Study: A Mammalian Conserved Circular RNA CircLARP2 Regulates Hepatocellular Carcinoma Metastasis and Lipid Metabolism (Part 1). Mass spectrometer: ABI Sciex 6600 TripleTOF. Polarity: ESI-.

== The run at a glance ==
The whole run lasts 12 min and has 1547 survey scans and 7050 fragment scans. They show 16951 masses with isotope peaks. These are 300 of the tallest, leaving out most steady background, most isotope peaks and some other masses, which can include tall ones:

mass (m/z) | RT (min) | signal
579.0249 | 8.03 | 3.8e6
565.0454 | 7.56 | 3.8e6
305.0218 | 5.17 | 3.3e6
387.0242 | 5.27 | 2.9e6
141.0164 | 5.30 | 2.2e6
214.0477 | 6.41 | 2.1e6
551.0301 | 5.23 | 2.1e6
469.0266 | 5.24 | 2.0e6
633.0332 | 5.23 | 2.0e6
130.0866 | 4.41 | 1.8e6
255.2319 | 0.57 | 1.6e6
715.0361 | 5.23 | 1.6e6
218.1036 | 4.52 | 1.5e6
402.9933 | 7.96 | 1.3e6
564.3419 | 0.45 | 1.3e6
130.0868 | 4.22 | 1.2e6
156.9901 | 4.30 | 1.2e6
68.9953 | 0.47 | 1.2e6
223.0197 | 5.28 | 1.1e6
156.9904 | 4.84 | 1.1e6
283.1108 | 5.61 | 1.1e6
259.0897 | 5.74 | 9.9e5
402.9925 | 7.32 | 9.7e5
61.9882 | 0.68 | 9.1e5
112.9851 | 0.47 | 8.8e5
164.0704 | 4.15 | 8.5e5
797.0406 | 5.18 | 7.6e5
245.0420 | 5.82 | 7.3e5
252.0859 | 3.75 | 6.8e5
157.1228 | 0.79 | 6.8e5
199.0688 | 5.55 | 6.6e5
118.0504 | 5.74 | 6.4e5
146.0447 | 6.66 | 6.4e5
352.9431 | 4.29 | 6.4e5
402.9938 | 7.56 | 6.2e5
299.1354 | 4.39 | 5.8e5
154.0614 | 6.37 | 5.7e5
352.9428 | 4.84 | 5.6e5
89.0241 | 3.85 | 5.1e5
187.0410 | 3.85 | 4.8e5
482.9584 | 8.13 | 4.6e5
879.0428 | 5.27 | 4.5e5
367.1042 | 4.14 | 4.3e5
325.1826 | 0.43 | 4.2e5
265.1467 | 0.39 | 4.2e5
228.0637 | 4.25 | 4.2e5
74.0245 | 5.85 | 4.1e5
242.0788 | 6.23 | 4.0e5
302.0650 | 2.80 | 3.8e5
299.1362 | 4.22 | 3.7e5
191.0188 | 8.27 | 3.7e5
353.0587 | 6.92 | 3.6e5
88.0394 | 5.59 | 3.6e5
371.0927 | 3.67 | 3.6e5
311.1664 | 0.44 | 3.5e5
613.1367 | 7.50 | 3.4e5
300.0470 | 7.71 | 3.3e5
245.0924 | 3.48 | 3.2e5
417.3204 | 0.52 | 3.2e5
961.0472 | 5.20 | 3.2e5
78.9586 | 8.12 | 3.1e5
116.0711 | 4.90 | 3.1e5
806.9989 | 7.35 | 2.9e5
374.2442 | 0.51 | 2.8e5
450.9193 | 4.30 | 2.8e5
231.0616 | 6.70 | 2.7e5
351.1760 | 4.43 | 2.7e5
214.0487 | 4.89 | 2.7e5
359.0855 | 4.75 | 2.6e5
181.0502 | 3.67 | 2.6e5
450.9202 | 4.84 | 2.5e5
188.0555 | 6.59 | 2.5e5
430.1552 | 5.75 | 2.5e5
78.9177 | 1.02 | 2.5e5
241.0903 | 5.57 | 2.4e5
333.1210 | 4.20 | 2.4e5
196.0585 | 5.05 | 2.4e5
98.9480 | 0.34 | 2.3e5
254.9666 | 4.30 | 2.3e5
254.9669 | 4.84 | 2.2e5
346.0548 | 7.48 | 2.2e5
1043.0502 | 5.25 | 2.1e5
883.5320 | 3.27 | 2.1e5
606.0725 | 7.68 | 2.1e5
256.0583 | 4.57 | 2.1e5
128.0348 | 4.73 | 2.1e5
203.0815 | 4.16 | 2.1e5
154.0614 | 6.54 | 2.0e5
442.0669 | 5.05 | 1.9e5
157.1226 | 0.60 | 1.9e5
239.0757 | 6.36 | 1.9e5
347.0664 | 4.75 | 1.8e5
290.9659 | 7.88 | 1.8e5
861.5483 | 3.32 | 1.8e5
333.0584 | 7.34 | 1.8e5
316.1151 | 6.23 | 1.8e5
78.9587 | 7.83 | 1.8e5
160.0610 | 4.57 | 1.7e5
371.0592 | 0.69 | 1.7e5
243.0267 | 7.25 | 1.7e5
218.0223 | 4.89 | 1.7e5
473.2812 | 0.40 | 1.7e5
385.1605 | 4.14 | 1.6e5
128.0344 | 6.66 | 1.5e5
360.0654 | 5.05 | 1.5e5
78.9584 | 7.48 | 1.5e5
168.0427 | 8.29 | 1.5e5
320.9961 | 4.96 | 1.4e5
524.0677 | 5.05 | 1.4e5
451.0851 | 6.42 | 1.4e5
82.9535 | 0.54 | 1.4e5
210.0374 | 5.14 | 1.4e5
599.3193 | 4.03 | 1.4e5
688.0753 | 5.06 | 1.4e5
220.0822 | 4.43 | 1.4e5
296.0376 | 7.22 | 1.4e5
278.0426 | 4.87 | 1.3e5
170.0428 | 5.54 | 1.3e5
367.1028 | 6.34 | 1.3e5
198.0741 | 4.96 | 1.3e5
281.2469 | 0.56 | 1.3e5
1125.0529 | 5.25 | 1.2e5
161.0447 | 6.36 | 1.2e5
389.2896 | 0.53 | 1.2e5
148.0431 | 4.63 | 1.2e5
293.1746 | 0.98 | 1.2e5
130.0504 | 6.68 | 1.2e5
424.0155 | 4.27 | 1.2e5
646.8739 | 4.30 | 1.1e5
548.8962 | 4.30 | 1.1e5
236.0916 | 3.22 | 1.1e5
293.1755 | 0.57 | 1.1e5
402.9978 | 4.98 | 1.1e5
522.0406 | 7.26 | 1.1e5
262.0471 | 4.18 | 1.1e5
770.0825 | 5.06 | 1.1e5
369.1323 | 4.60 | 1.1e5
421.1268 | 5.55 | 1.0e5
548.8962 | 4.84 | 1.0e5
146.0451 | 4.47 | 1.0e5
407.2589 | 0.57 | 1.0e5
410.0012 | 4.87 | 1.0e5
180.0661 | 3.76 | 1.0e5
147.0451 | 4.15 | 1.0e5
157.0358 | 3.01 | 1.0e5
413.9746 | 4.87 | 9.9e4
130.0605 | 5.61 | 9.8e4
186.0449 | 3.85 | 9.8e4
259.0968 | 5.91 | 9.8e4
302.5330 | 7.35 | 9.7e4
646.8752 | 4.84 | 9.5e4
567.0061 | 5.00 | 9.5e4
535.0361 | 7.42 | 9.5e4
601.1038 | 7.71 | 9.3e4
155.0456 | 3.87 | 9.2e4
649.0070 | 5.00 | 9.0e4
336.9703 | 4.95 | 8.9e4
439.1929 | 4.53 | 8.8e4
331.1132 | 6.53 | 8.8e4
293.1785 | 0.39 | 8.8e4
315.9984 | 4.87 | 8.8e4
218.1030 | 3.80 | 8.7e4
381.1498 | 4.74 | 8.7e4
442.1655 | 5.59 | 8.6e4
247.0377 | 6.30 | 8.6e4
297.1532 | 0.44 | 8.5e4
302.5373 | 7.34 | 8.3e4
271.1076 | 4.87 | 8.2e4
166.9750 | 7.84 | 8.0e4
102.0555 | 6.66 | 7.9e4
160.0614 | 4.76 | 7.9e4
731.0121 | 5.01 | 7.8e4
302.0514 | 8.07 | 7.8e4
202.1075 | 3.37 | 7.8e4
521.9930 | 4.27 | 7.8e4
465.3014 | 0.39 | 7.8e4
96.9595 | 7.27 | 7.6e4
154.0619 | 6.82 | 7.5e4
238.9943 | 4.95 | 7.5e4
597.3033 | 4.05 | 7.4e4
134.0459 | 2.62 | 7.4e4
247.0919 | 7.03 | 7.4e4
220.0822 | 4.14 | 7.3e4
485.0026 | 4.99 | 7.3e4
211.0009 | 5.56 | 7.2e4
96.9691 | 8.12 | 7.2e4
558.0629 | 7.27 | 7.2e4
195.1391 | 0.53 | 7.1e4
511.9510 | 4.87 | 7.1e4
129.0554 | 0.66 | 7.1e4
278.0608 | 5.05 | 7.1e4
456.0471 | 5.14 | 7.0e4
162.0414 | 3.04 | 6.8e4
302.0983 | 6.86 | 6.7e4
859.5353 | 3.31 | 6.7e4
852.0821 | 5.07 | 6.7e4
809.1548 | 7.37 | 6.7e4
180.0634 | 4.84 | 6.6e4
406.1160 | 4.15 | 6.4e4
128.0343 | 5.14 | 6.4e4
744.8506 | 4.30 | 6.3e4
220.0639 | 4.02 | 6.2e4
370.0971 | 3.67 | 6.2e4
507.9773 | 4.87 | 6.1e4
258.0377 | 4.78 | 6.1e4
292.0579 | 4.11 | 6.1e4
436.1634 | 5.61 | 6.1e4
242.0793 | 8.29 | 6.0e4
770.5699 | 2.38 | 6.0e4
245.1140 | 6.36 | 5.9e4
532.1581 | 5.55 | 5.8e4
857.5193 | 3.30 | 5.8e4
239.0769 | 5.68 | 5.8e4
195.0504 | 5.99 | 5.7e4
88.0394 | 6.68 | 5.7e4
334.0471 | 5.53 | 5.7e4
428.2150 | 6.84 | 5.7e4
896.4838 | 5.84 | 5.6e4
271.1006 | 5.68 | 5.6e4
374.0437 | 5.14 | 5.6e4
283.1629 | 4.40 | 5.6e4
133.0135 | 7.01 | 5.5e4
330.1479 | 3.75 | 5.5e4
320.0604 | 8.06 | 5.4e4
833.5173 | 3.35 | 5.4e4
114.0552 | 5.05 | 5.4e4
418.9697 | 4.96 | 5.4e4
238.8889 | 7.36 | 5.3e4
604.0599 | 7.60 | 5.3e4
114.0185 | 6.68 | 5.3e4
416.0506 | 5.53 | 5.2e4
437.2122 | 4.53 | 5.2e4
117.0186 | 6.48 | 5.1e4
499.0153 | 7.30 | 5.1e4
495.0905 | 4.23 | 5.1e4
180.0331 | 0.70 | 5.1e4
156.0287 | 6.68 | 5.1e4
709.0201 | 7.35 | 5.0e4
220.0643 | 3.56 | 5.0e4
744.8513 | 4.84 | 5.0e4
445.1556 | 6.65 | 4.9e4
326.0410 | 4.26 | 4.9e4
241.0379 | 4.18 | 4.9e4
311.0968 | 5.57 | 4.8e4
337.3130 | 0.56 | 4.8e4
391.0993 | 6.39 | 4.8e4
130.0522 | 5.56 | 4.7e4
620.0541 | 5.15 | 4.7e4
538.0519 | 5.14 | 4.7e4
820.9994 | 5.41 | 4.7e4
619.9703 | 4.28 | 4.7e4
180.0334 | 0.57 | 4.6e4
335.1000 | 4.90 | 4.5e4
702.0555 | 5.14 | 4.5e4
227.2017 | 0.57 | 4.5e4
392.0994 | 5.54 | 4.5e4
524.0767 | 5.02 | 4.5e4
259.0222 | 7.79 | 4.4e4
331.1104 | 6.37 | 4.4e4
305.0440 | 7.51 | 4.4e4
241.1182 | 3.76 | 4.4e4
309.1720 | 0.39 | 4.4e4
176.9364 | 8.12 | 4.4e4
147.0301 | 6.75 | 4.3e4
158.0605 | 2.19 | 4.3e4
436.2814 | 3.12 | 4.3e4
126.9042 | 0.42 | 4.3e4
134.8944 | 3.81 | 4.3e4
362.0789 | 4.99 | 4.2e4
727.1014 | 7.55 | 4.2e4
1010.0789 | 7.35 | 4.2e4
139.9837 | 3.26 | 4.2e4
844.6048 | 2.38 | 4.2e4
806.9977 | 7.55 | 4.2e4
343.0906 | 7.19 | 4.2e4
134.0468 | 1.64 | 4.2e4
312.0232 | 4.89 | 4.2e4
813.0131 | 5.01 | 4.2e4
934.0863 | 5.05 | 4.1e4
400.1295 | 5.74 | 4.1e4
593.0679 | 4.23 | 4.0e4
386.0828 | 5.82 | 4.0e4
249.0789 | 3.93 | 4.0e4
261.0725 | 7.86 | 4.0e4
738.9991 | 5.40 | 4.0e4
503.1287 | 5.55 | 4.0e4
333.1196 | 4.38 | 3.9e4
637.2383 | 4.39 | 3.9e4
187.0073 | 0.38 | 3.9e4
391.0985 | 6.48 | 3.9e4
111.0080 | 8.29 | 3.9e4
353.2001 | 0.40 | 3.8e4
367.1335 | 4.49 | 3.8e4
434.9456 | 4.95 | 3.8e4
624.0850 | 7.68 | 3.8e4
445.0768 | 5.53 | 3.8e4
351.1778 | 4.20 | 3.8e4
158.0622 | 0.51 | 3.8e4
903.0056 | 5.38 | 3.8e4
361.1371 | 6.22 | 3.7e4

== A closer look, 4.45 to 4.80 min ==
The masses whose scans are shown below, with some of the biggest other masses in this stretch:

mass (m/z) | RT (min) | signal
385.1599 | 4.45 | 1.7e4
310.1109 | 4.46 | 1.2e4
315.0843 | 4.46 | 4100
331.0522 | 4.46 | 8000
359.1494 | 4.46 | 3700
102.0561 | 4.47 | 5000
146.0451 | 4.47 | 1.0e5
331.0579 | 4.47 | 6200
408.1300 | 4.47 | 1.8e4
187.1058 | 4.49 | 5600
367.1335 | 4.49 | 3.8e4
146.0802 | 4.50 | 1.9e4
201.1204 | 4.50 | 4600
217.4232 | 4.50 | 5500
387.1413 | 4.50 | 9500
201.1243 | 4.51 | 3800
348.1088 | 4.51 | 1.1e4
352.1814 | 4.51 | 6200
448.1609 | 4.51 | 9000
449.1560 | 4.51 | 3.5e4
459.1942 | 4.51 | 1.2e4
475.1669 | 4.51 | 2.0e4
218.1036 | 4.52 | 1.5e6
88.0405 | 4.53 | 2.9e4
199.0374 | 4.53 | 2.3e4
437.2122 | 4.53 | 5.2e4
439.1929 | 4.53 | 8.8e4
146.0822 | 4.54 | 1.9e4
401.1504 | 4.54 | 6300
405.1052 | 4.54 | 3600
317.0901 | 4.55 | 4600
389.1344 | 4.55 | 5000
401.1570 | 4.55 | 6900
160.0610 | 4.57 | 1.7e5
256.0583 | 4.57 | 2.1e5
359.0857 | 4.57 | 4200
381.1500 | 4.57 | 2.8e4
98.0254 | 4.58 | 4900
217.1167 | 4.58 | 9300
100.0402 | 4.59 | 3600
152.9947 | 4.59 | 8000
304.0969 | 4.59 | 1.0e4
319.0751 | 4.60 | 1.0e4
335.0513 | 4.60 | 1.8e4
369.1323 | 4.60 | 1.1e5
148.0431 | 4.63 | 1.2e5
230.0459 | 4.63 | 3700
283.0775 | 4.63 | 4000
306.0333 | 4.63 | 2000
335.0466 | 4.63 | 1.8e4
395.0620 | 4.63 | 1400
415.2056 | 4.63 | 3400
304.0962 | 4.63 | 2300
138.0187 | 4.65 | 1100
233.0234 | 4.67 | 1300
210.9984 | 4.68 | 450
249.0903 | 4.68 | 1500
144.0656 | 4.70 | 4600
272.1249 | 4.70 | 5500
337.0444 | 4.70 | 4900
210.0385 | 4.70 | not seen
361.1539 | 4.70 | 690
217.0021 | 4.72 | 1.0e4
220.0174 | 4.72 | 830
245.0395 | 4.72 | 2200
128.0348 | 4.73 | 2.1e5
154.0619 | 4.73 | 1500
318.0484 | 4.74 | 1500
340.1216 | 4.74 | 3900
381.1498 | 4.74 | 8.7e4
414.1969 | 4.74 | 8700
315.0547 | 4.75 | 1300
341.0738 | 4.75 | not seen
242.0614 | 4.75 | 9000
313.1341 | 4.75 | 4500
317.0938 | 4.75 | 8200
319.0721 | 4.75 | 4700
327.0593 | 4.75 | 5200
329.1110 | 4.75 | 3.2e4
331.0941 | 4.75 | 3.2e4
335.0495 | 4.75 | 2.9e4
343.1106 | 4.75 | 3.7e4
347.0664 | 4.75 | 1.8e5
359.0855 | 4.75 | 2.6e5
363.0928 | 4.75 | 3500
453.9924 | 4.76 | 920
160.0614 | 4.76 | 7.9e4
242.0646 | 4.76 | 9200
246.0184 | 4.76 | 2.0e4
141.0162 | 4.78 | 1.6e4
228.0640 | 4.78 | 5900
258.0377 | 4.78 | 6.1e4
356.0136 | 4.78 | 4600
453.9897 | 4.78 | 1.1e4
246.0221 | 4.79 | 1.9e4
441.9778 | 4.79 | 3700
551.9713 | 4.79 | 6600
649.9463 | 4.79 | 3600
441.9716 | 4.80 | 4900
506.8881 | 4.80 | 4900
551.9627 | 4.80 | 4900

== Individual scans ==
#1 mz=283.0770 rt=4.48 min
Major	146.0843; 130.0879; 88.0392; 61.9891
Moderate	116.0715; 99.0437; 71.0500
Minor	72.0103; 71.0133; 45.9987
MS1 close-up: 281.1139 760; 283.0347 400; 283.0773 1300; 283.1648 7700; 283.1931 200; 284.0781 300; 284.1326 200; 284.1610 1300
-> Fragments with one fitting formula: 116.0715 C5H10NO2-, 88.0392 C3H6NO2-. Tentative formulas, best first: C12H15N2O4S-, score 0.13. The spectrum may be mixed.

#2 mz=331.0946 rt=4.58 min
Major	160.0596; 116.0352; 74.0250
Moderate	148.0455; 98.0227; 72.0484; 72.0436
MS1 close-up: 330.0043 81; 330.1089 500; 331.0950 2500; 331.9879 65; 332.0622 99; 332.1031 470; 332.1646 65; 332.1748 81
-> Fragments with one fitting formula: 116.0352 C4H6NO3-, 74.0250 C2H4NO2-. Possible markers: 74.0250 (glycinate).

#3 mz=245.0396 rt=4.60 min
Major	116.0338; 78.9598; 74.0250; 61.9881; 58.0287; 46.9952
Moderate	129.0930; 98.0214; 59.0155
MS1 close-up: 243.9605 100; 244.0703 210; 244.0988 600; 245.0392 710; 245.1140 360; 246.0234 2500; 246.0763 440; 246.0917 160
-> Fragments with one fitting formula: 74.0250 C2H4NO2-, 58.0287 C2H4NO-. Possible markers: 74.0250 (glycinate).

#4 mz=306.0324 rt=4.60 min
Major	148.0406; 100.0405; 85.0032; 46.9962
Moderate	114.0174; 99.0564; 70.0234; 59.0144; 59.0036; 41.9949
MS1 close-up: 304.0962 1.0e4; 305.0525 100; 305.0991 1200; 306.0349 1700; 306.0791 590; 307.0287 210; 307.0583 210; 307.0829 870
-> Fragments with one fitting formula: 100.0405 C4H6NO2-, 99.0564 C4H7N2O-, 59.0144 C2H3O2-.

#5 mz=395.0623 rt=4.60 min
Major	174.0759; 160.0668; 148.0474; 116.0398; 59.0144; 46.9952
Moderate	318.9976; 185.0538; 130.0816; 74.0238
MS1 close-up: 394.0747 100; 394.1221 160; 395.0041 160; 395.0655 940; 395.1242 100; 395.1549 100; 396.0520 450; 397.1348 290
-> Fragments with one fitting formula: 74.0238 C2H4NO2-, 59.0144 C2H3O2-. Possible markers: 74.0238 (glycinate).

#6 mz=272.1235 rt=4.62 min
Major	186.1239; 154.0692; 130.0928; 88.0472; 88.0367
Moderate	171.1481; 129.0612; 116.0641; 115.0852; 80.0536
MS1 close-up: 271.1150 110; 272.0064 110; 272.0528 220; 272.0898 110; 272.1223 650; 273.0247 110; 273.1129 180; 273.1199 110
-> Ion formula C11H18N3O5-; adduct and structure open. This scan alone may not settle the call. Some main peaks are unassigned, so the spectrum may be mixed.

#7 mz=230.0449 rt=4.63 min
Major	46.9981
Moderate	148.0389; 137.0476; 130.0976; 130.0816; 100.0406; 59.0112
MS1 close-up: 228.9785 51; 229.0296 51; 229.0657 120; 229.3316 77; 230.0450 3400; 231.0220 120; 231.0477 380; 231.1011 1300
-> Fragments with one fitting formula: 100.0406 C4H6NO2-.

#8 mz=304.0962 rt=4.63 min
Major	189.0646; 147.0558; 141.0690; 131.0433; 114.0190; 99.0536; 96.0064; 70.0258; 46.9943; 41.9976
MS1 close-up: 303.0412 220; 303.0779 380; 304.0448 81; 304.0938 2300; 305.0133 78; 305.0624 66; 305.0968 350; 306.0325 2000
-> Ion formula C11H18N3O5S-; adduct and structure open. This scan alone may not settle the call. (p = 0.98).
Peak formulas, by exact mass:
  41.9976 CNO-
  114.0190 C4H4NO3-
  147.0558 C8H7N2O-

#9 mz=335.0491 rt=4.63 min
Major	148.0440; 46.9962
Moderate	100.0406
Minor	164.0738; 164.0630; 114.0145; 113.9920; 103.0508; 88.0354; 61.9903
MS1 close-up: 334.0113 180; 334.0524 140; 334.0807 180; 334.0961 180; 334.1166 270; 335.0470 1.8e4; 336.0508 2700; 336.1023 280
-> Fragments with one fitting formula: 100.0406 C4H6NO2-. Tentative formulas, best first: C10H15N4O5S2-, score 0.19.

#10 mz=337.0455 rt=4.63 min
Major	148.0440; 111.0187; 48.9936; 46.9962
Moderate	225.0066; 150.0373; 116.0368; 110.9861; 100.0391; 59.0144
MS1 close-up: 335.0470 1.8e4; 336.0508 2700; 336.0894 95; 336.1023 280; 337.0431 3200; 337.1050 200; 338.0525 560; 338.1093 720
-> Tentative composition C10H14N2O9P-. This scan alone may not settle the call. (p = 0.89).
Peak formulas, by exact mass:
  59.0144 C2H3O2-
  100.0391 C4H6NO2-
  110.9861 CH4O4P-
  111.0187 C4H3N2O2-
  225.0066 C8H6N2O4P-
Possible structures for C10H15N2O9P [M-H]- (probability):
  COC1C(O)C(COP(=O)(O)O)OC1n1ccc(=O)[nH]c1=O, p=0.10
  not listed, p=0.90

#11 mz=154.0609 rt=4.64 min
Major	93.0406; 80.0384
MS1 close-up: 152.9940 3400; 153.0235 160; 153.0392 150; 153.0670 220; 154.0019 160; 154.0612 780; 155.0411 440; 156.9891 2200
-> Ion formula C6H8N3O2-; adduct and structure open. This scan alone may not settle the call. (p = 0.98)

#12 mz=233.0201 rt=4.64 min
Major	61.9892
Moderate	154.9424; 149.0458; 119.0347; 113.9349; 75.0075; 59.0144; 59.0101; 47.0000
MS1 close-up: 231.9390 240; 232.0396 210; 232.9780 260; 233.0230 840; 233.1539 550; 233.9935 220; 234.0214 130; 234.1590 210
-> Fragments with one fitting formula: 75.0075 C2H3O3-, 59.0144 C2H3O2-. The spectrum may be mixed.

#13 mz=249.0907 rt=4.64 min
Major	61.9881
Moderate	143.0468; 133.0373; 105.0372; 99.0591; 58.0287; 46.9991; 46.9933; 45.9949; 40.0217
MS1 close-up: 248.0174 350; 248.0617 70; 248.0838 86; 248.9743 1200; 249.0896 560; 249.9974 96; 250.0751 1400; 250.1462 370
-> Tentative formulas, best first: C9H17N2O4S-, score 0.56. Under C9H17N2O4S-: peaks explained: 143.0468 C5H7N2O3-, 105.0372 C4H9OS-, 58.0287 C2H4NO-. The spectrum may be mixed.

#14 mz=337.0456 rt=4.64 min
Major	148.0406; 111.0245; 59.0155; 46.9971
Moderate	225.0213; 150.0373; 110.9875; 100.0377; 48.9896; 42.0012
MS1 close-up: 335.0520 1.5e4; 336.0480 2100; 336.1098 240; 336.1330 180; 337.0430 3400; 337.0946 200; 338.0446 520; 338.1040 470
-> Tentative composition C10H14N2O9P-. This scan alone may not settle the call. (p = 0.89).
Peak formulas, by exact mass:
  148.0406 C8H6NO2-
Possible structures for C10H15N2O9P [M-H]- (probability):
  COC1C(O)C(COP(=O)(O)O)OC1n1ccc(=O)[nH]c1=O, p=0.10
  not listed, p=0.90

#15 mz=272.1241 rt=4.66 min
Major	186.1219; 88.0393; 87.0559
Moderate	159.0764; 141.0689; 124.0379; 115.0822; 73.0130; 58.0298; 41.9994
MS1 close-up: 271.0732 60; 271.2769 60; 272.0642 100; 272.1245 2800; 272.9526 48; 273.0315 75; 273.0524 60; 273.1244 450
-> Tentatively CC(=O)NC(C)C(=O)NC(C)C(=O)NC(C)C(=O)O or a related isomer (C11H19N3O5, [M-H]-). (p = 0.61).
Peak formulas, by exact mass:
  41.9994 CNO-
  58.0298 C2H4NO-
  87.0559 C3H7N2O-
  88.0393 C3H6NO2-
  159.0764 C6H11N2O3-

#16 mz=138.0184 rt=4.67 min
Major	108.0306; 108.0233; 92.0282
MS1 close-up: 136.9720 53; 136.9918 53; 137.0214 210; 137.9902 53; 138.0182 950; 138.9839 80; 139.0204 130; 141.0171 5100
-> Tentative composition C6H4NO3-. Some main peaks are unassigned, so the spectrum may be mixed.

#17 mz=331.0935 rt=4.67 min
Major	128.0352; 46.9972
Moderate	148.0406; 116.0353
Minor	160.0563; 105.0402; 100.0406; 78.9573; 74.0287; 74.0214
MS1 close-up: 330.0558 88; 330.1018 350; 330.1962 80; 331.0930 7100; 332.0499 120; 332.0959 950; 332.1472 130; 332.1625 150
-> Fragments with one fitting formula: 128.0352 C5H6NO3-, 116.0353 C4H6NO3-.

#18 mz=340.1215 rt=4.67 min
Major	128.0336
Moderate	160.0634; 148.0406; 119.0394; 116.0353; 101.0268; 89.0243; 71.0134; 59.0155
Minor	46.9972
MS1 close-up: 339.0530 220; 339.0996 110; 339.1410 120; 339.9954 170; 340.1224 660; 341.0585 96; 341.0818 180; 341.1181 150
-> Fragments with one fitting formula: 116.0353 C4H6NO3-, 89.0243 C3H5O3-, 71.0134 C3H3O2-.

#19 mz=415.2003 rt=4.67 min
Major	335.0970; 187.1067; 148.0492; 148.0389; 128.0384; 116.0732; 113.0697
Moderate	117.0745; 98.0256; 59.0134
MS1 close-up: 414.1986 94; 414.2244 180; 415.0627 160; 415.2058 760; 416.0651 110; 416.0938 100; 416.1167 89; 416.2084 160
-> Fragments with one fitting formula: 98.0256 C4H4NO2-, 59.0134 C2H3O2-.

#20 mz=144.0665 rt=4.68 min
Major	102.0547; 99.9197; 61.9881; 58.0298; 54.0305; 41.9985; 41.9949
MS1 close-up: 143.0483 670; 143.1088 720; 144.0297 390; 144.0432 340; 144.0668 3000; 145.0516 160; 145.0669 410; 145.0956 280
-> Ion formula C6H10NO3-; adduct and structure open. (p = 1.00).
Peak formulas, by exact mass:
  41.9985 CNO-
  58.0298 C2H4NO-
  102.0547 C4H8NO2-

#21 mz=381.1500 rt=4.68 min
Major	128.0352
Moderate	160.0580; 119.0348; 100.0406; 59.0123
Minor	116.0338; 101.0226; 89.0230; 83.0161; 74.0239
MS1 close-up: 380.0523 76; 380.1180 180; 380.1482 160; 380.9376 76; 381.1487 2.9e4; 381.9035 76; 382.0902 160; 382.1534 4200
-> Fragments with one fitting formula: 128.0352 C5H6NO3-, 100.0406 C4H6NO2-.

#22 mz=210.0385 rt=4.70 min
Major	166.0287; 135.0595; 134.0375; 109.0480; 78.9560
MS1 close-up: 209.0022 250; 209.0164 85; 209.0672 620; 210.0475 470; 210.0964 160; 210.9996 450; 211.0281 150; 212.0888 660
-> Tentative composition C7H9NNaO5-. This ion alone may not settle the call. Some main peaks are unassigned, so the spectrum may be mixed.

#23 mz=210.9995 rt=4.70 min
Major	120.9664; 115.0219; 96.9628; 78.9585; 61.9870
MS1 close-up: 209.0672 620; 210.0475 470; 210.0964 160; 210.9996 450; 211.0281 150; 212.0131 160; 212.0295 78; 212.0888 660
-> Likely inorganic or metal-containing ion. (p = 0.65)

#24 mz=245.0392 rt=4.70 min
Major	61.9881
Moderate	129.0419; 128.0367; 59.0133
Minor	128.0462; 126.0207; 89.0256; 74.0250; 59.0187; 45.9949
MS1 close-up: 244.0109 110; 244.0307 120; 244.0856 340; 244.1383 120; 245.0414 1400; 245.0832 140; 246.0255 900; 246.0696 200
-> Fragments with one fitting formula: 59.0133 C2H3O2-. Tentative formulas, best first: C8H9N2O7-, score 0.16.

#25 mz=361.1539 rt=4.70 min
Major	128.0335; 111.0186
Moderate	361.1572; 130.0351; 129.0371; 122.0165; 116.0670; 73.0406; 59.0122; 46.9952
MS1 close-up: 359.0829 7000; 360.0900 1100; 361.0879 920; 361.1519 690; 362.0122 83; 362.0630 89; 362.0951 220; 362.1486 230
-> Fragments with one fitting formula: 111.0186 C4H3N2O2-, 73.0406 C2H5N2O-. The spectrum may be mixed.

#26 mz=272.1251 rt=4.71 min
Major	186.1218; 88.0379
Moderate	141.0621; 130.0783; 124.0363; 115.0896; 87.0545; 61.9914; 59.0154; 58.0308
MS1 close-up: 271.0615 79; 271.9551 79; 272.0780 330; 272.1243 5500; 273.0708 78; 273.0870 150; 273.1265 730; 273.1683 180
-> Ion formula C11H18N3O5-; adduct and structure open. This scan alone may not settle the call.

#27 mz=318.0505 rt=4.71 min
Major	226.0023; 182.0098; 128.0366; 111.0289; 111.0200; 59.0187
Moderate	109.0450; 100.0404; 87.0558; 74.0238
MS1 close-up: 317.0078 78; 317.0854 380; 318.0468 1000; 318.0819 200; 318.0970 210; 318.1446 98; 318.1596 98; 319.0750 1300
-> Fragments with one fitting formula: 100.0404 C4H6NO2-, 87.0558 C3H7N2O-, 74.0238 C2H4NO2-. Tentative formulas, best first: C9H12N5O6S-, score 0.42.

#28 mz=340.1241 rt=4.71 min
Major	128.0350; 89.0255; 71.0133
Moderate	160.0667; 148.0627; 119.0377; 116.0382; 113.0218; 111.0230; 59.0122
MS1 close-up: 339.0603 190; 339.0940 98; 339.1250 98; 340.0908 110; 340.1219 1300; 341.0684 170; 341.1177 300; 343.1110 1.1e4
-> Ion formula C12H22NO10-; adduct and structure open. (p = 0.90).
Peak formulas, by exact mass:
  71.0133 C3H3O2-
  89.0255 C3H5O3-
  128.0350 C5H6NO3-
  148.0627 C5H10NO4-
Possible structures for C12H23NO10 [M-H]- (probability):
  Trehalosamine, NC1C(OC2OC(CO)C(O)C(O)C2O)OC(CO)C(O)C1O, p=0.06
  NC(C=O)C(OC1OC(CO)C(O)C(O)C1O)C(O)C(O)CO, p=0.05
  not listed, p=0.89

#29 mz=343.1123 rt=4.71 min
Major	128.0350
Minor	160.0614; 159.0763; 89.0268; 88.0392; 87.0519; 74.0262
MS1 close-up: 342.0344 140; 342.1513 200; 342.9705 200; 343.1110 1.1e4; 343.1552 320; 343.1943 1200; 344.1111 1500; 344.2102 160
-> Fragments with one fitting formula: 128.0350 C5H6NO3-. Tentative formulas, best first: C14H19N2O8-, score 0.20.

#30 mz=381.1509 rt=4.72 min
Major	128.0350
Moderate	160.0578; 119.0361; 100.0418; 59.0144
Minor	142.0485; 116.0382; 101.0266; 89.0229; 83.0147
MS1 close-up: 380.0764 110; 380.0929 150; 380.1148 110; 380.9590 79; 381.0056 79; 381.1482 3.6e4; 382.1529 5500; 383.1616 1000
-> Fragments with one fitting formula: 128.0350 C5H6NO3-, 59.0144 C2H3O2-.

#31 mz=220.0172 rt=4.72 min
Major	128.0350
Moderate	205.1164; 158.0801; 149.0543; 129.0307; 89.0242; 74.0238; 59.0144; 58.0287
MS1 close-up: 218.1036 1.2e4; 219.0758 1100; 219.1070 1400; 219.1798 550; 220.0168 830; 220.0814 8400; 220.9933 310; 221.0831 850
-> Unknown. The spectrum may be mixed.

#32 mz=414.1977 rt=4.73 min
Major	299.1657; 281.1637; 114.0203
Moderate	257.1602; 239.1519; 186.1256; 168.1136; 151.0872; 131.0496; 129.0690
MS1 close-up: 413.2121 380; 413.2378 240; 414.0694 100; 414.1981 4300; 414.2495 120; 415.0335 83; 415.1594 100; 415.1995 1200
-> Tentative composition C17H28N5O7-. (p = 0.51).
Peak formulas, by exact mass:
  114.0203 C4H4NO3-
  131.0496 C9H7O-
  151.0872 C8H11N2O-
  168.1136 C8H14N3O-
  186.1256 C8H16N3O2-
  257.1602 C11H21N4O3-

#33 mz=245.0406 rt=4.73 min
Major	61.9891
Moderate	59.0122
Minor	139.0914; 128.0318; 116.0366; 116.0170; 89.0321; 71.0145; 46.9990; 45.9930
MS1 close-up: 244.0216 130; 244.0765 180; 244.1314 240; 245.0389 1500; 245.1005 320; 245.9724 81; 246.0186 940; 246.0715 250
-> Tentative composition C6H14O8P-. This ion alone may not settle the call. Some main peaks are unassigned, so the spectrum may be mixed.

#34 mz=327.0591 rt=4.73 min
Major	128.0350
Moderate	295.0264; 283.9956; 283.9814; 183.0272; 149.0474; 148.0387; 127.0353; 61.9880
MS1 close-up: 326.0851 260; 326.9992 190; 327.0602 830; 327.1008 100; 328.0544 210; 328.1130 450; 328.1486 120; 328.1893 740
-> Tentative formulas, best first: C11H11N4O8-, score 0.12.

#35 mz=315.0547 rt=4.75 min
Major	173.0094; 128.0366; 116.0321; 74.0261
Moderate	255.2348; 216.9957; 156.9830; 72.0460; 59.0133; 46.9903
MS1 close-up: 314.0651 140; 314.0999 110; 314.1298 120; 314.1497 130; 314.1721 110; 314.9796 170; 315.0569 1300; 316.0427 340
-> Fragments with one fitting formula: 74.0261 C2H4NO2-, 72.0460 C3H6NO-, 59.0133 C2H3O2-. Possible markers: 74.0261 (glycinate).

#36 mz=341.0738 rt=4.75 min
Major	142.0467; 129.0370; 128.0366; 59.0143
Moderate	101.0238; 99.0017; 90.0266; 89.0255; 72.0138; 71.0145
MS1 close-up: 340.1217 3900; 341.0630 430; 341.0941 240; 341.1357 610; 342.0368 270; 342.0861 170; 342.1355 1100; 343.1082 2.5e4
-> Fragments with one fitting formula: 71.0145 C3H3O2-, 59.0143 C2H3O2-. Tentative formulas, best first: C13H17N4O3S2-, score 0.38.

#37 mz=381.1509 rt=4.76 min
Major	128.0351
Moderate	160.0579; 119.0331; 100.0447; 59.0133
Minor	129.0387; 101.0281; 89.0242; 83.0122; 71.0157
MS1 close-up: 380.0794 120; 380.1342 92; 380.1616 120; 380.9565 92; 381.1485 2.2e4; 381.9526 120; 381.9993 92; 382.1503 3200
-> Fragments with one fitting formula: 128.0351 C5H6NO3-, 59.0133 C2H3O2-.

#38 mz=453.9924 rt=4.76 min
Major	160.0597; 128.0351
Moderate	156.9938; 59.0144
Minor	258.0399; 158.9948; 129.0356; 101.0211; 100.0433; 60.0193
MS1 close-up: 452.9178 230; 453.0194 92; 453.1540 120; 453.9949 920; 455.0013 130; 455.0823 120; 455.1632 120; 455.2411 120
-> Fragments with one fitting formula: 128.0351 C5H6NO3-, 59.0144 C2H3O2-.

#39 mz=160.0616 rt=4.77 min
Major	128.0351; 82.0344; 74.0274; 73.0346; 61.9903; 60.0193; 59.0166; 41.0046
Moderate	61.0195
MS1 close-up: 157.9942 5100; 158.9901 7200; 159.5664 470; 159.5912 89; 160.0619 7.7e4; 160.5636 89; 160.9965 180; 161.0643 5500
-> Ion formula C6H10NO4-; adduct and structure open. Some main peaks are unassigned, so the spectrum may be mixed.

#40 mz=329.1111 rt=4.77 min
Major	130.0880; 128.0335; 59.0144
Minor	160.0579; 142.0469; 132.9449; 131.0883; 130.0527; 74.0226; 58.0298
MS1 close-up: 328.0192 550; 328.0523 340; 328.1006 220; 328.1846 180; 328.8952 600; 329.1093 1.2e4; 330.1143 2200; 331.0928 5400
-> Fragments with one fitting formula: 59.0144 C2H3O2-. Tentative formulas, best first: C12H17N4O7-, score 0.09.

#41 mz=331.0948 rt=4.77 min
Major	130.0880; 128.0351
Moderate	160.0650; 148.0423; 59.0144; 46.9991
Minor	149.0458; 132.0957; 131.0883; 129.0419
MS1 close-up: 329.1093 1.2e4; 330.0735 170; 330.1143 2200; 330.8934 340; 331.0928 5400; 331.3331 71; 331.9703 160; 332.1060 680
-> Fragments with one fitting formula: 128.0351 C5H6NO3-, 59.0144 C2H3O2-.

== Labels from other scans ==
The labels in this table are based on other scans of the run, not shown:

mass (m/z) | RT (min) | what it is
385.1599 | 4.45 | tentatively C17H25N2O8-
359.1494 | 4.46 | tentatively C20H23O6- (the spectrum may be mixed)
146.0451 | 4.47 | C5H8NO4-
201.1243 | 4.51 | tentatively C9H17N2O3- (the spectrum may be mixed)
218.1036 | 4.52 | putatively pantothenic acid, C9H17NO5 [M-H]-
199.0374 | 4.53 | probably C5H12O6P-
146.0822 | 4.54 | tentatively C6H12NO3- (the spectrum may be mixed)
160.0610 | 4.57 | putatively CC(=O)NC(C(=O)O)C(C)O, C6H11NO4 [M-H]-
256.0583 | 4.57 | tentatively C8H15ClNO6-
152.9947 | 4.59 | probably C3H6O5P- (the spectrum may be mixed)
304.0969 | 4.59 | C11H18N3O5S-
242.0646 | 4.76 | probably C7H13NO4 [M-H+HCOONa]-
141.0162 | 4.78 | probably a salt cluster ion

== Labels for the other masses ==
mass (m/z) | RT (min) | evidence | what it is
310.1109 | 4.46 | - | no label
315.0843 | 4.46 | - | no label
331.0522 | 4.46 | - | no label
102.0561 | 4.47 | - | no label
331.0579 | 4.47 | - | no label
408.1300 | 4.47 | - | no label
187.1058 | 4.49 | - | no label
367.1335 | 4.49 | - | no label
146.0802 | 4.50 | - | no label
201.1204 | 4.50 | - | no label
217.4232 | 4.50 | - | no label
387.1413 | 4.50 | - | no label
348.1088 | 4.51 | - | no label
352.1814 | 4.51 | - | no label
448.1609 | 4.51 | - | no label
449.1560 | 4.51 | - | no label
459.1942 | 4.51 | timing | probably [2M+Na-2H]- of the molecule that gives 218.1036 (putatively pantothenic acid)
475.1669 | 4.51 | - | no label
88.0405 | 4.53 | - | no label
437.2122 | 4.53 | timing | probably [2M-H]- of the molecule that gives 218.1036 (putatively pantothenic acid)
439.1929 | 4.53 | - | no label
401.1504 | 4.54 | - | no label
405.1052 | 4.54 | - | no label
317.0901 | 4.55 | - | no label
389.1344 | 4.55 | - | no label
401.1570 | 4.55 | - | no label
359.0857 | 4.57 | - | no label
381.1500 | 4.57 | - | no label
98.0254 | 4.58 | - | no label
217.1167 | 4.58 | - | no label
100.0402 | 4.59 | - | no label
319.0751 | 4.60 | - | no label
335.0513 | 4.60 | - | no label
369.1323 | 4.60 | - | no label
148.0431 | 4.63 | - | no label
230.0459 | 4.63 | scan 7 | no label
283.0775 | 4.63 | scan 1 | no label
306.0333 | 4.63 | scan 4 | no label
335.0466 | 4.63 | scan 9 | no label
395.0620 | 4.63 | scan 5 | no label
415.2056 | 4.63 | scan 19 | no label
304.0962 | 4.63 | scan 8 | probably C11H18N3O5S-
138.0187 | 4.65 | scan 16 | tentatively C6H4NO3- (the spectrum may be mixed)
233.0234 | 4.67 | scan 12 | no label
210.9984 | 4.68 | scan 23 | probably an inorganic or metal-containing ion
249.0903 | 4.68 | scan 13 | no label
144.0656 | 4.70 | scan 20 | C6H10NO3-
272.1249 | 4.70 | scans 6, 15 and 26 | tentatively CC(=O)NC(C)C(=O)NC(C)C(=O)NC(C)C(=O)O or an isomer, C11H19N3O5 [M-H]-
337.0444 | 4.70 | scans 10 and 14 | tentatively C10H14N2O9P-
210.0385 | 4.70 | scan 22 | tentatively C7H9NNaO5- (the spectrum may be mixed) (not in the survey scan, so doubtful)
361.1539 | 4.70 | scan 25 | no label
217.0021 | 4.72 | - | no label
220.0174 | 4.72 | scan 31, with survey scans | probably an isotope peak of 218.0185
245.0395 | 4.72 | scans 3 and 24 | no label
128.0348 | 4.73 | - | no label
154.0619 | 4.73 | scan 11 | probably C6H8N3O2-
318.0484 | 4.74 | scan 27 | no label
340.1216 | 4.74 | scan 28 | C12H22NO10-
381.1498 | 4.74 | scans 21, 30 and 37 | no label
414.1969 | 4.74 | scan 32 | tentatively C17H28N5O7-
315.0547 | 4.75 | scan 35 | no label
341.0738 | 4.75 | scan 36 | no label
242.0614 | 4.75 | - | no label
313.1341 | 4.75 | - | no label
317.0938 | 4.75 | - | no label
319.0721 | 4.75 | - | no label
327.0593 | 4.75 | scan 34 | no label
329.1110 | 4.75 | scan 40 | no label
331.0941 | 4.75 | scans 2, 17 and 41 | no label
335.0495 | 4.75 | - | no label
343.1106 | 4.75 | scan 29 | no label
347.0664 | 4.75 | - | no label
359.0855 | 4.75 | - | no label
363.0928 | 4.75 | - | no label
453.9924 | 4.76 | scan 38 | no label
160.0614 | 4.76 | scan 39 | probably C6H10NO4- (the spectrum may be mixed)
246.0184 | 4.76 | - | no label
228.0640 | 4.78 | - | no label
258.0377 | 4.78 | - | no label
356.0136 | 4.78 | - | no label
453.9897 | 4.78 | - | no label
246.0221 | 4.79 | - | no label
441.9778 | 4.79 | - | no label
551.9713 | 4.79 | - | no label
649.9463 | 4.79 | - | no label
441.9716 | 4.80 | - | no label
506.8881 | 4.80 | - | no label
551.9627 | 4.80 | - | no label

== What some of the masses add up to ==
- At 4.52 min, 3 masses probably come from one molecule, putatively pantothenic acid (C9H17NO5): 218.1036 [M-H]-, 437.2122 [2M-H]- and 459.1942 [2M+Na-2H]-.